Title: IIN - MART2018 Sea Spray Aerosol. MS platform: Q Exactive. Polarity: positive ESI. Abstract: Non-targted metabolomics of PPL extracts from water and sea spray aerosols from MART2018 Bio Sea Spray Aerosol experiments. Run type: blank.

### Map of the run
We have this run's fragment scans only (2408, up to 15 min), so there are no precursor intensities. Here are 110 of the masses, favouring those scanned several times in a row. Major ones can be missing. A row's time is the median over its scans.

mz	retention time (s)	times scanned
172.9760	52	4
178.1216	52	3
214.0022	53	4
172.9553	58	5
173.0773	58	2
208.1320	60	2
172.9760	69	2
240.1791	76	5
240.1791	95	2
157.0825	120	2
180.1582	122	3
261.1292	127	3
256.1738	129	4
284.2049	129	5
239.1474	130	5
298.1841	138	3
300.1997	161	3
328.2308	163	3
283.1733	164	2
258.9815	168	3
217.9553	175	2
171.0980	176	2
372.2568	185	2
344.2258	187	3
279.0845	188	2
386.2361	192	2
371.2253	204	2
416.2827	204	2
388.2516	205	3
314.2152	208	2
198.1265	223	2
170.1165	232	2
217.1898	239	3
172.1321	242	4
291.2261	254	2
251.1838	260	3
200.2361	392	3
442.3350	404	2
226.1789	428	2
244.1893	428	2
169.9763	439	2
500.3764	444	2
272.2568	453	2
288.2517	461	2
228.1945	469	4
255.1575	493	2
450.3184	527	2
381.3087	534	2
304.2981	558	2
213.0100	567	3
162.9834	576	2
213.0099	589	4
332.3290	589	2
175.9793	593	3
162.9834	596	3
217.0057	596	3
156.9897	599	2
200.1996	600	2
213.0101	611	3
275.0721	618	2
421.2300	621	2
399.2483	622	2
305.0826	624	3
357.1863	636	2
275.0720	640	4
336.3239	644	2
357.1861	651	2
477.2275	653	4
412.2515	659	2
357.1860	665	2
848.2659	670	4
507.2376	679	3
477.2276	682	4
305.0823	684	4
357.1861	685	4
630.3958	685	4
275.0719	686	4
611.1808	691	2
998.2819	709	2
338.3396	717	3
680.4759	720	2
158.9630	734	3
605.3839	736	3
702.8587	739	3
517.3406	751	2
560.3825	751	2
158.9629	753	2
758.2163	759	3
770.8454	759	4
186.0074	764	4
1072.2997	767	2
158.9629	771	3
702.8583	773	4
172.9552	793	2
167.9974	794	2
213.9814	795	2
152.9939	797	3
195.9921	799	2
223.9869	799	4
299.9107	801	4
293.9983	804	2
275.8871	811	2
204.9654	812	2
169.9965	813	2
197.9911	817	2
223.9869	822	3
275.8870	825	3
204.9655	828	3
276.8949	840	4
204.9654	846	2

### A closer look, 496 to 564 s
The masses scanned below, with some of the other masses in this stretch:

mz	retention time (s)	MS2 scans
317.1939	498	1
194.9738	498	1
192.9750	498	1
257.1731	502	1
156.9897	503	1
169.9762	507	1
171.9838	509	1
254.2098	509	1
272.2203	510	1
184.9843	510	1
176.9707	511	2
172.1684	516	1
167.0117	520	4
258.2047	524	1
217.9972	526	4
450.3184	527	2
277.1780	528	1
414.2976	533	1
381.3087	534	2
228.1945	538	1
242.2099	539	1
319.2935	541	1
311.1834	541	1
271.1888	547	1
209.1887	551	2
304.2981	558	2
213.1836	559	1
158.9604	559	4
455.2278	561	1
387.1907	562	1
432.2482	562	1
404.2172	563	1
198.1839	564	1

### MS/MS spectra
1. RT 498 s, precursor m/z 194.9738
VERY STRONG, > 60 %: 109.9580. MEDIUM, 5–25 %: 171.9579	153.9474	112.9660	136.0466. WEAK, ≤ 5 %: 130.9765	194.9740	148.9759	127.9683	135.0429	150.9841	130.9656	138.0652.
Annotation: Likely inorganic or metal-containing ion. (p = 0.80)

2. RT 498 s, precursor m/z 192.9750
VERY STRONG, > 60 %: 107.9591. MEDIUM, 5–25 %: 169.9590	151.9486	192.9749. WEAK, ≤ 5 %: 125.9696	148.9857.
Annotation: Reads as calcium adduct ion (CaC3H4N3O3Na+). (p = 0.76)

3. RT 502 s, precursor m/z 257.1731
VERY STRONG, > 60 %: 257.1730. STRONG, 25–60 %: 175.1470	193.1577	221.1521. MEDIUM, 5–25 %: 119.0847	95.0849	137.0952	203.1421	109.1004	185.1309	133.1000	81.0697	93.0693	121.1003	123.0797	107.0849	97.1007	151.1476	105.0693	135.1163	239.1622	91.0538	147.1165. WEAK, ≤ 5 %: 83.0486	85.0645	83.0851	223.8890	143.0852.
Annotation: A weak lead: FA 14:2;O2, C14H24O4, [M+H]+. (p = 0.66).
Assigned peaks:
  257.1730 C14H25O4+ (precursor)
  239.1622 C14H23O3+
  221.1521 C14H21O2+
  203.1421 C14H19O+
  193.1577 C13H21O+
  185.1309 C14H17+
  175.1470 C13H19+
  151.1476 C11H19+
  147.1165 C11H15+
  143.0852 C11H11+
  137.0952 C9H13O+
  135.1163 C10H15+
  133.1000 C10H13+
  123.0797 C8H11O+
  121.1003 C9H13+
  119.0847 C9H11+
  109.1004 C8H13+
  107.0849 C8H11+
  105.0693 C8H9+
  97.1007 C7H13+
  95.0849 C7H11+
  93.0693 C7H9+
  91.0538 C7H7+
  85.0645 C5H9O+
  83.0851 C6H11+
  83.0486 C5H7O+
  81.0697 C6H9+

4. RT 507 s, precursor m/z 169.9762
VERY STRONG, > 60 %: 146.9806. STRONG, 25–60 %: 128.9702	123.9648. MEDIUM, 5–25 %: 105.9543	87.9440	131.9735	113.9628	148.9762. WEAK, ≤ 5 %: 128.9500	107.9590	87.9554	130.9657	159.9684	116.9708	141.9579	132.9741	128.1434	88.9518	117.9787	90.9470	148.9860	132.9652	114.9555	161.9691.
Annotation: Likely inorganic or metal-containing ion. (p = 0.80)

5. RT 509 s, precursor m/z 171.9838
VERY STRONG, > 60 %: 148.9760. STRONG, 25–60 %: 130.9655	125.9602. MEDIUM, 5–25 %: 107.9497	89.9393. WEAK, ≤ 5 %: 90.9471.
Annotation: Likely inorganic or metal-containing ion. (p = 0.80)

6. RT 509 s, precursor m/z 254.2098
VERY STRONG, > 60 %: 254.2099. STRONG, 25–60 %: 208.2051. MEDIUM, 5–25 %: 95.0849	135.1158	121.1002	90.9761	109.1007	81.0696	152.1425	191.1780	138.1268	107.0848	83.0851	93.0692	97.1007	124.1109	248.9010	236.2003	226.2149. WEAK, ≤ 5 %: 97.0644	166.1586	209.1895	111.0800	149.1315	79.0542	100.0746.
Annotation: Composition C15H28NO2+; not identified further. (p = 0.99).
Assigned peaks:
  254.2099 C15H28NO2+ (precursor)
  236.2003 C15H26NO+
  226.2149 C14H28NO+
  209.1895 C14H25O+
  208.2051 C14H26N+
  191.1780 C14H23+
  166.1586 C11H20N+
  152.1425 C10H18N+
  149.1315 C11H17+
  138.1268 C9H16N+
  135.1158 C10H15+
  124.1109 C8H14N+
  121.1002 C9H13+
  111.0800 C7H11O+
  109.1007 C8H13+
  107.0848 C8H11+
  100.0746 C5H10NO+
  97.1007 C7H13+
  97.0644 C6H9O+
  95.0849 C7H11+
  93.0692 C7H9+
  83.0851 C6H11+
  81.0696 C6H9+
  79.0542 C6H7+

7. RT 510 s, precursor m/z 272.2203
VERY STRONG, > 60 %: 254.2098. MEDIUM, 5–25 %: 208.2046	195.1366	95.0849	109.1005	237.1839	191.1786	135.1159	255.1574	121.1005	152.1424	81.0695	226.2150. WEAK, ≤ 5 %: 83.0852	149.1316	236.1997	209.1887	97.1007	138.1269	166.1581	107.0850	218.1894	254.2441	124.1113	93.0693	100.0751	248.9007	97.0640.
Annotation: Likely formula C15H29NO3 ([M+H]+, ion C15H30NO3+). (p = 0.98).
Candidates for C15H29NO3 [M+H]+, with the chance of each:
  15-amino-15-oxopentadecanoic acid, NC(=O)CCCCCCCCCCCCCC(=O)O (in silico): 0.16
  not listed: 0.84
Assigned peaks:
  254.2098 C15H28NO2+
  237.1839 C15H25O2+
  226.2150 C14H28NO+
  208.2046 C14H26N+
  195.1366 C12H19O2+
  191.1786 C14H23+
  152.1424 C10H18N+
  135.1159 C10H15+
  121.1005 C9H13+
  109.1005 C8H13+
  95.0849 C7H11+
  81.0695 C6H9+

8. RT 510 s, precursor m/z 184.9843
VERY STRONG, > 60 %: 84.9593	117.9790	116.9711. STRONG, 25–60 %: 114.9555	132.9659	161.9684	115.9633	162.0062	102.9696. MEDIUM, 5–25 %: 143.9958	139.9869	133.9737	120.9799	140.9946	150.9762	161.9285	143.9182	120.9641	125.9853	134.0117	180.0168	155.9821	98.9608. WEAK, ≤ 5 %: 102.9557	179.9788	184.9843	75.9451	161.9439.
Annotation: Likely inorganic or metal-containing ion. (p = 0.80)

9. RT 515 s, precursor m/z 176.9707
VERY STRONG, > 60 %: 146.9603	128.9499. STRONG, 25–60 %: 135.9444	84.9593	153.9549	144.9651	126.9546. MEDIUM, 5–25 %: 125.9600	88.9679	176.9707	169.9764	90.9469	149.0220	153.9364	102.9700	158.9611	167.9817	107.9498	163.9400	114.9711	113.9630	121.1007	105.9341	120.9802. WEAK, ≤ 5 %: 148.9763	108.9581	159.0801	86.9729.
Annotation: Likely inorganic or metal-containing ion. (p = 0.80)

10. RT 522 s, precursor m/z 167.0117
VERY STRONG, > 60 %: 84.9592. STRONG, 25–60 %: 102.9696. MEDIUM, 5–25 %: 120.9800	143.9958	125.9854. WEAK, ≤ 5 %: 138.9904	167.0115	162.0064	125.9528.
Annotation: Likely inorganic or metal-containing ion. (p = 0.80)

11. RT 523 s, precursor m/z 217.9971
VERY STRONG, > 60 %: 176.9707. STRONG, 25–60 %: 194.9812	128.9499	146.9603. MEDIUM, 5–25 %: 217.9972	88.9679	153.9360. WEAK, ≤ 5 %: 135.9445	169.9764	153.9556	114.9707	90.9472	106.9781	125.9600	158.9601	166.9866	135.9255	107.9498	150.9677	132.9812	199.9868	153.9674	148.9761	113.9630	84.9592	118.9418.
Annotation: Likely inorganic or metal-containing ion. (p = 0.80)

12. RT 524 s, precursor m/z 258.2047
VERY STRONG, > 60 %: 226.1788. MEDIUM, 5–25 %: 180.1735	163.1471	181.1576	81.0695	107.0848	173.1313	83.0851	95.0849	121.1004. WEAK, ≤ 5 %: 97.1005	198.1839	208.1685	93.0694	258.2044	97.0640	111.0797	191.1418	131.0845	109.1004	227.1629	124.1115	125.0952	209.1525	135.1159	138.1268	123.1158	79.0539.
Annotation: Composition C14H28NO3+; not identified further. (p = 1.00). Likely class: Fatty Acyls.
Assigned peaks:
  258.2044 C14H28NO3+ (precursor)
  226.1788 C13H24NO2+
  198.1839 C12H24NO+
  181.1576 C12H21O+
  180.1735 C12H22N+
  173.1313 C13H17+
  163.1471 C12H19+
  121.1004 C9H13+
  107.0848 C8H11+
  97.1005 C7H13+
  95.0849 C7H11+
  83.0851 C6H11+
  81.0695 C6H9+

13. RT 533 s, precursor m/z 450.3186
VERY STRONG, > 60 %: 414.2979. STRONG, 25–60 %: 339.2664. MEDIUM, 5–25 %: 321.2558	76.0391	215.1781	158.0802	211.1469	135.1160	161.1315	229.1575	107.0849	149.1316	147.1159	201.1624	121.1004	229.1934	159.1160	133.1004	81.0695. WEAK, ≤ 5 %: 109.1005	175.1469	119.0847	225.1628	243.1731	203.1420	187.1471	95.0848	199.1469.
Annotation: [M+H]+ of C26H43NO5: Glycoursodeoxycholic acid, CC(CCC(=O)NCC(=O)O)C1CCC2C3C(O)CC4CC(O)CCC4(C)C3CCC12C, or an isomer much like it. (p = 0.98). Likely class: Steroids and steroid derivatives.
Assigned peaks:
  414.2979 C26H40NO3+
  339.2664 C24H35O+
  321.2558 C24H33+
  243.1731 C17H23O+
  229.1934 C17H25+
  229.1575 C16H21O+
  225.1628 C17H21+
  215.1781 C16H23+
  211.1469 C16H19+
  203.1420 C14H19O+
  201.1624 C15H21+
  187.1471 C14H19+
  175.1469 C13H19+
  161.1315 C12H17+
  159.1160 C12H15+
  158.0802 C7H12NO3+
  149.1316 C11H17+
  147.1159 C11H15+
  135.1160 C10H15+
  133.1004 C10H13+
  121.1004 C9H13+
  119.0847 C9H11+
  109.1005 C8H13+
  107.0849 C8H11+
  81.0695 C6H9+
  76.0391 C2H6NO2+

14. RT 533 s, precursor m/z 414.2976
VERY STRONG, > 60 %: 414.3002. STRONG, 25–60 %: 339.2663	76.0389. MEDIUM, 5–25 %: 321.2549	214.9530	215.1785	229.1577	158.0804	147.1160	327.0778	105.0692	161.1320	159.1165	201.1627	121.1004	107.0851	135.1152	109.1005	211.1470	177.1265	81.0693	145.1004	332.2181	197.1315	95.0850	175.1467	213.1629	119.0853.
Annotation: Composition C26H40NO3+; not identified further. (p = 1.00). Likely class: Steroids and steroid derivatives.
Assigned peaks:
  414.3002 C26H40NO3+ (precursor)
  339.2663 C24H35O+
  321.2549 C24H33+
  229.1577 C16H21O+
  215.1785 C16H23+
  213.1629 C16H21+
  211.1470 C16H19+
  201.1627 C15H21+
  197.1315 C15H17+
  177.1265 C12H17O+
  175.1467 C13H19+
  161.1320 C12H17+
  159.1165 C12H15+
  158.0804 C7H12NO3+
  147.1160 C11H15+
  145.1004 C11H13+
  135.1152 C10H15+
  121.1004 C9H13+
  119.0853 C9H11+
  109.1005 C8H13+
  107.0851 C8H11+
  105.0692 C8H9+
  95.0850 C7H11+
  81.0693 C6H9+
  76.0389 C2H6NO2+

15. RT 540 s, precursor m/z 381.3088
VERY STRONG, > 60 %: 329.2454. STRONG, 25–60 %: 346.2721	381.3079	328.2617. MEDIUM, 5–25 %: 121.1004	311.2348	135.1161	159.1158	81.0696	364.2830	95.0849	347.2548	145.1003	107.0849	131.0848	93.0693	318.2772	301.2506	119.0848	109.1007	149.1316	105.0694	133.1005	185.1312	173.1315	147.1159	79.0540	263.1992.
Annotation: Best ion formula, uncertain: C22H41N2O3+. The call may need more than this one scan. (p = 0.66).
Assigned peaks:
  381.3079 C22H41N2O3+ (precursor)
  364.2830 C22H38NO3+
  346.2721 C22H36NO2+
  328.2617 C22H34NO+
  318.2772 C21H36NO+
  301.2506 C21H33O+
  263.1992 C17H27O2+
  185.1312 C14H17+
  173.1315 C13H17+
  159.1158 C12H15+
  149.1316 C11H17+
  147.1159 C11H15+
  145.1003 C11H13+
  135.1161 C10H15+
  133.1005 C10H13+
  131.0848 C10H11+
  121.1004 C9H13+
  119.0848 C9H11+
  109.1007 C8H13+
  107.0849 C8H11+
  105.0694 C8H9+
  95.0849 C7H11+
  93.0693 C7H9+
  81.0696 C6H9+
  79.0540 C6H7+

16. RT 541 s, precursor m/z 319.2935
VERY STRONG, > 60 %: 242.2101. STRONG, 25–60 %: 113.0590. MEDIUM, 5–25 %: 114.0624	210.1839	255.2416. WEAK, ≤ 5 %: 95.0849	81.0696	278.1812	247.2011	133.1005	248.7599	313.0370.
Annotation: Formula candidates: C17H39N2O3+ 0.38. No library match.

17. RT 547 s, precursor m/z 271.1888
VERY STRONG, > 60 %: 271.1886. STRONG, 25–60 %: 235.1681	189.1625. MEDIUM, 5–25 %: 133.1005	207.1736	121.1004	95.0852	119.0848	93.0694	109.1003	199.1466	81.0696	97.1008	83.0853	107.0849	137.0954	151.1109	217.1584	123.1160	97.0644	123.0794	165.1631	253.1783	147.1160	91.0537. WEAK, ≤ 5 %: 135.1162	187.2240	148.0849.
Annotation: Likely formula C15H26O4 ([M+H]+, ion C15H27O4+). (p = 0.85).
Assigned peaks:
  271.1886 C15H27O4+ (precursor)
  253.1783 C15H25O3+
  235.1681 C15H23O2+
  207.1736 C14H23O+
  199.1466 C15H19+
  189.1625 C14H21+
  165.1631 C12H21+
  151.1109 C10H15O+
  147.1160 C11H15+
  137.0954 C9H13O+
  135.1162 C10H15+
  133.1005 C10H13+
  123.1160 C9H15+
  123.0794 C8H11O+
  121.1004 C9H13+
  119.0848 C9H11+
  109.1003 C8H13+
  107.0849 C8H11+
  97.1008 C7H13+
  97.0644 C6H9O+
  95.0852 C7H11+
  93.0694 C7H9+
  91.0537 C7H7+
  83.0853 C6H11+
  81.0696 C6H9+

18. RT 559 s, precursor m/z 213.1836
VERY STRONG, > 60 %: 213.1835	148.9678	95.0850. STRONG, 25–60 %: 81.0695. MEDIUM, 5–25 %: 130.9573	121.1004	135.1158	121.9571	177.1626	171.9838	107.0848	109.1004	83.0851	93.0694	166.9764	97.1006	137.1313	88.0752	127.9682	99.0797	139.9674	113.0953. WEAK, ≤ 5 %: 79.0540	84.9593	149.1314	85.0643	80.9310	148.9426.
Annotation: Likely formula C13H24O2 ([M+H]+, ion C13H25O2+). (p = 0.83).
Assigned peaks:
  213.1835 C13H25O2+ (precursor)
  177.1626 C13H21+
  149.1314 C11H17+
  137.1313 C10H17+
  135.1158 C10H15+
  113.0953 C7H13O+
  109.1004 C8H13+
  107.0848 C8H11+
  99.0797 C6H11O+
  97.1006 C7H13+
  95.0850 C7H11+
  93.0694 C7H9+
  85.0643 C5H9O+
  83.0851 C6H11+
  81.0695 C6H9+
  79.0540 C6H7+

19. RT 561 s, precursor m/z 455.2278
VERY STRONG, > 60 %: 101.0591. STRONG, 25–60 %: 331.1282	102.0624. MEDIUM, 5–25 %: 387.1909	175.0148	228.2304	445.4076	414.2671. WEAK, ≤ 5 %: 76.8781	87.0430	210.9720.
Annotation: Formula candidates: C27H32N2NaO3+ 0.14; C23H36ClN2O5+ 0.10. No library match.

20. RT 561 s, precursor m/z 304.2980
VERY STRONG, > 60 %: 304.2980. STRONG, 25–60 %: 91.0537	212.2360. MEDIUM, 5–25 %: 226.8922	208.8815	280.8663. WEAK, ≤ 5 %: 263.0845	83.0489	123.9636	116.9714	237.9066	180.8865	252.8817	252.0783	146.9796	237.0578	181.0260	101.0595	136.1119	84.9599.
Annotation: [M]+ of C21H38N: Benzododecinium, CCCCCCCCCCCC[N+](C)(C)Cc1ccccc1, or an isomer much like it. (p = 0.95).
Assigned peaks:
  304.2980 C21H38N+ (precursor)
  212.2360 C14H30N+
  91.0537 C7H7+

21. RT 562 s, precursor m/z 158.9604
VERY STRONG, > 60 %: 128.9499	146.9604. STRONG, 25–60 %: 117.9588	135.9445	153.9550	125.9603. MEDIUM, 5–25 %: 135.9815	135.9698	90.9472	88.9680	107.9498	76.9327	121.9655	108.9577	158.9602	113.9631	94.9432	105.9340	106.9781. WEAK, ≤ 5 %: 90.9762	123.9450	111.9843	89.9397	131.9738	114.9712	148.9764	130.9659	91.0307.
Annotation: Likely inorganic or metal-containing ion. (p = 0.80)

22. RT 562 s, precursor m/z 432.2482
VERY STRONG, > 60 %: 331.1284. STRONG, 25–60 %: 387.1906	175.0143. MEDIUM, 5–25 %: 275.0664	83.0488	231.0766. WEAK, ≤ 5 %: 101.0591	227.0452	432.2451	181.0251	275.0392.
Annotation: Neutral losses: C2H7N to 387.1906. Formula candidates: C21H39NO6P+ 0.58. Under C21H39NO6P+: fragments: 387.1906 C19H32O6P+, 331.1284 C15H24O6P+, 275.0664 C11H16O6P+, 231.0766 C10H16O4P+, 175.0143 C6H8O4P+, 83.0488 C5H7O+. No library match.

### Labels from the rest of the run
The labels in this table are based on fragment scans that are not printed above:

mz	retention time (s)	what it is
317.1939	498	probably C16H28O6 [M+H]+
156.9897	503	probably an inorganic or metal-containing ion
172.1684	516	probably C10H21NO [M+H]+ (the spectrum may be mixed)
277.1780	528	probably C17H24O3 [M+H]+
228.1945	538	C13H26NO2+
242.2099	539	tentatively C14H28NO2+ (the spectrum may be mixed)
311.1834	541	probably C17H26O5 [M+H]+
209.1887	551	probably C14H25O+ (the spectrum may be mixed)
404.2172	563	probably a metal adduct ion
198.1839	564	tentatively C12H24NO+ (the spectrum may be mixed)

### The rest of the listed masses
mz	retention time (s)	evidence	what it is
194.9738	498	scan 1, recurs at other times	probably an inorganic or metal-containing ion (perhaps background, or a peak's tail)
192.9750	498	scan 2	probably a calcium adduct ion
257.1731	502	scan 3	tentatively FA 14:2;O2, C14H24O4 [M+H]+
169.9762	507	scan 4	probably an inorganic or metal-containing ion
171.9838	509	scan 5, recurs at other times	probably an inorganic or metal-containing ion (perhaps background, or a peak's tail)
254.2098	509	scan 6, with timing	probably [M+H-H2O]+ of the molecule that gives 272.2203 (C15H29NO3)
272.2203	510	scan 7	probably C15H29NO3 [M+H]+
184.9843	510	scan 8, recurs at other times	probably an inorganic or metal-containing ion (perhaps background, or a peak's tail)
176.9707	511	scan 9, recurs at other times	probably an inorganic or metal-containing ion (perhaps background, or a peak's tail)
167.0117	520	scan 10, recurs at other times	probably an inorganic or metal-containing ion (perhaps background, or a peak's tail)
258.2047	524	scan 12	C14H28NO3+
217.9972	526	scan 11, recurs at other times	probably an inorganic or metal-containing ion (perhaps background, or a peak's tail)
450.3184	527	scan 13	Glycoursodeoxycholic acid or an isomer, C26H43NO5 [M+H]+
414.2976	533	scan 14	C26H40NO3+
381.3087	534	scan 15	tentatively C22H41N2O3+
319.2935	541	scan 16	unknown
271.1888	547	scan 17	probably C15H26O4 [M+H]+
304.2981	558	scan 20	Benzododecinium or an isomer, C21H38N [M]+, usually a lab contaminant
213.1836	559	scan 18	probably C13H24O2 [M+H]+
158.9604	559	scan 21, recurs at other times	probably an inorganic or metal-containing ion (perhaps background, or a peak's tail)
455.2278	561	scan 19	unknown
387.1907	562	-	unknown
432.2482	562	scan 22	unknown

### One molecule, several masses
- At 510 s, 2 masses probably come from one molecule, C15H29NO3: 272.2203 [M+H]+ and 254.2098 [M+H-H2O]+.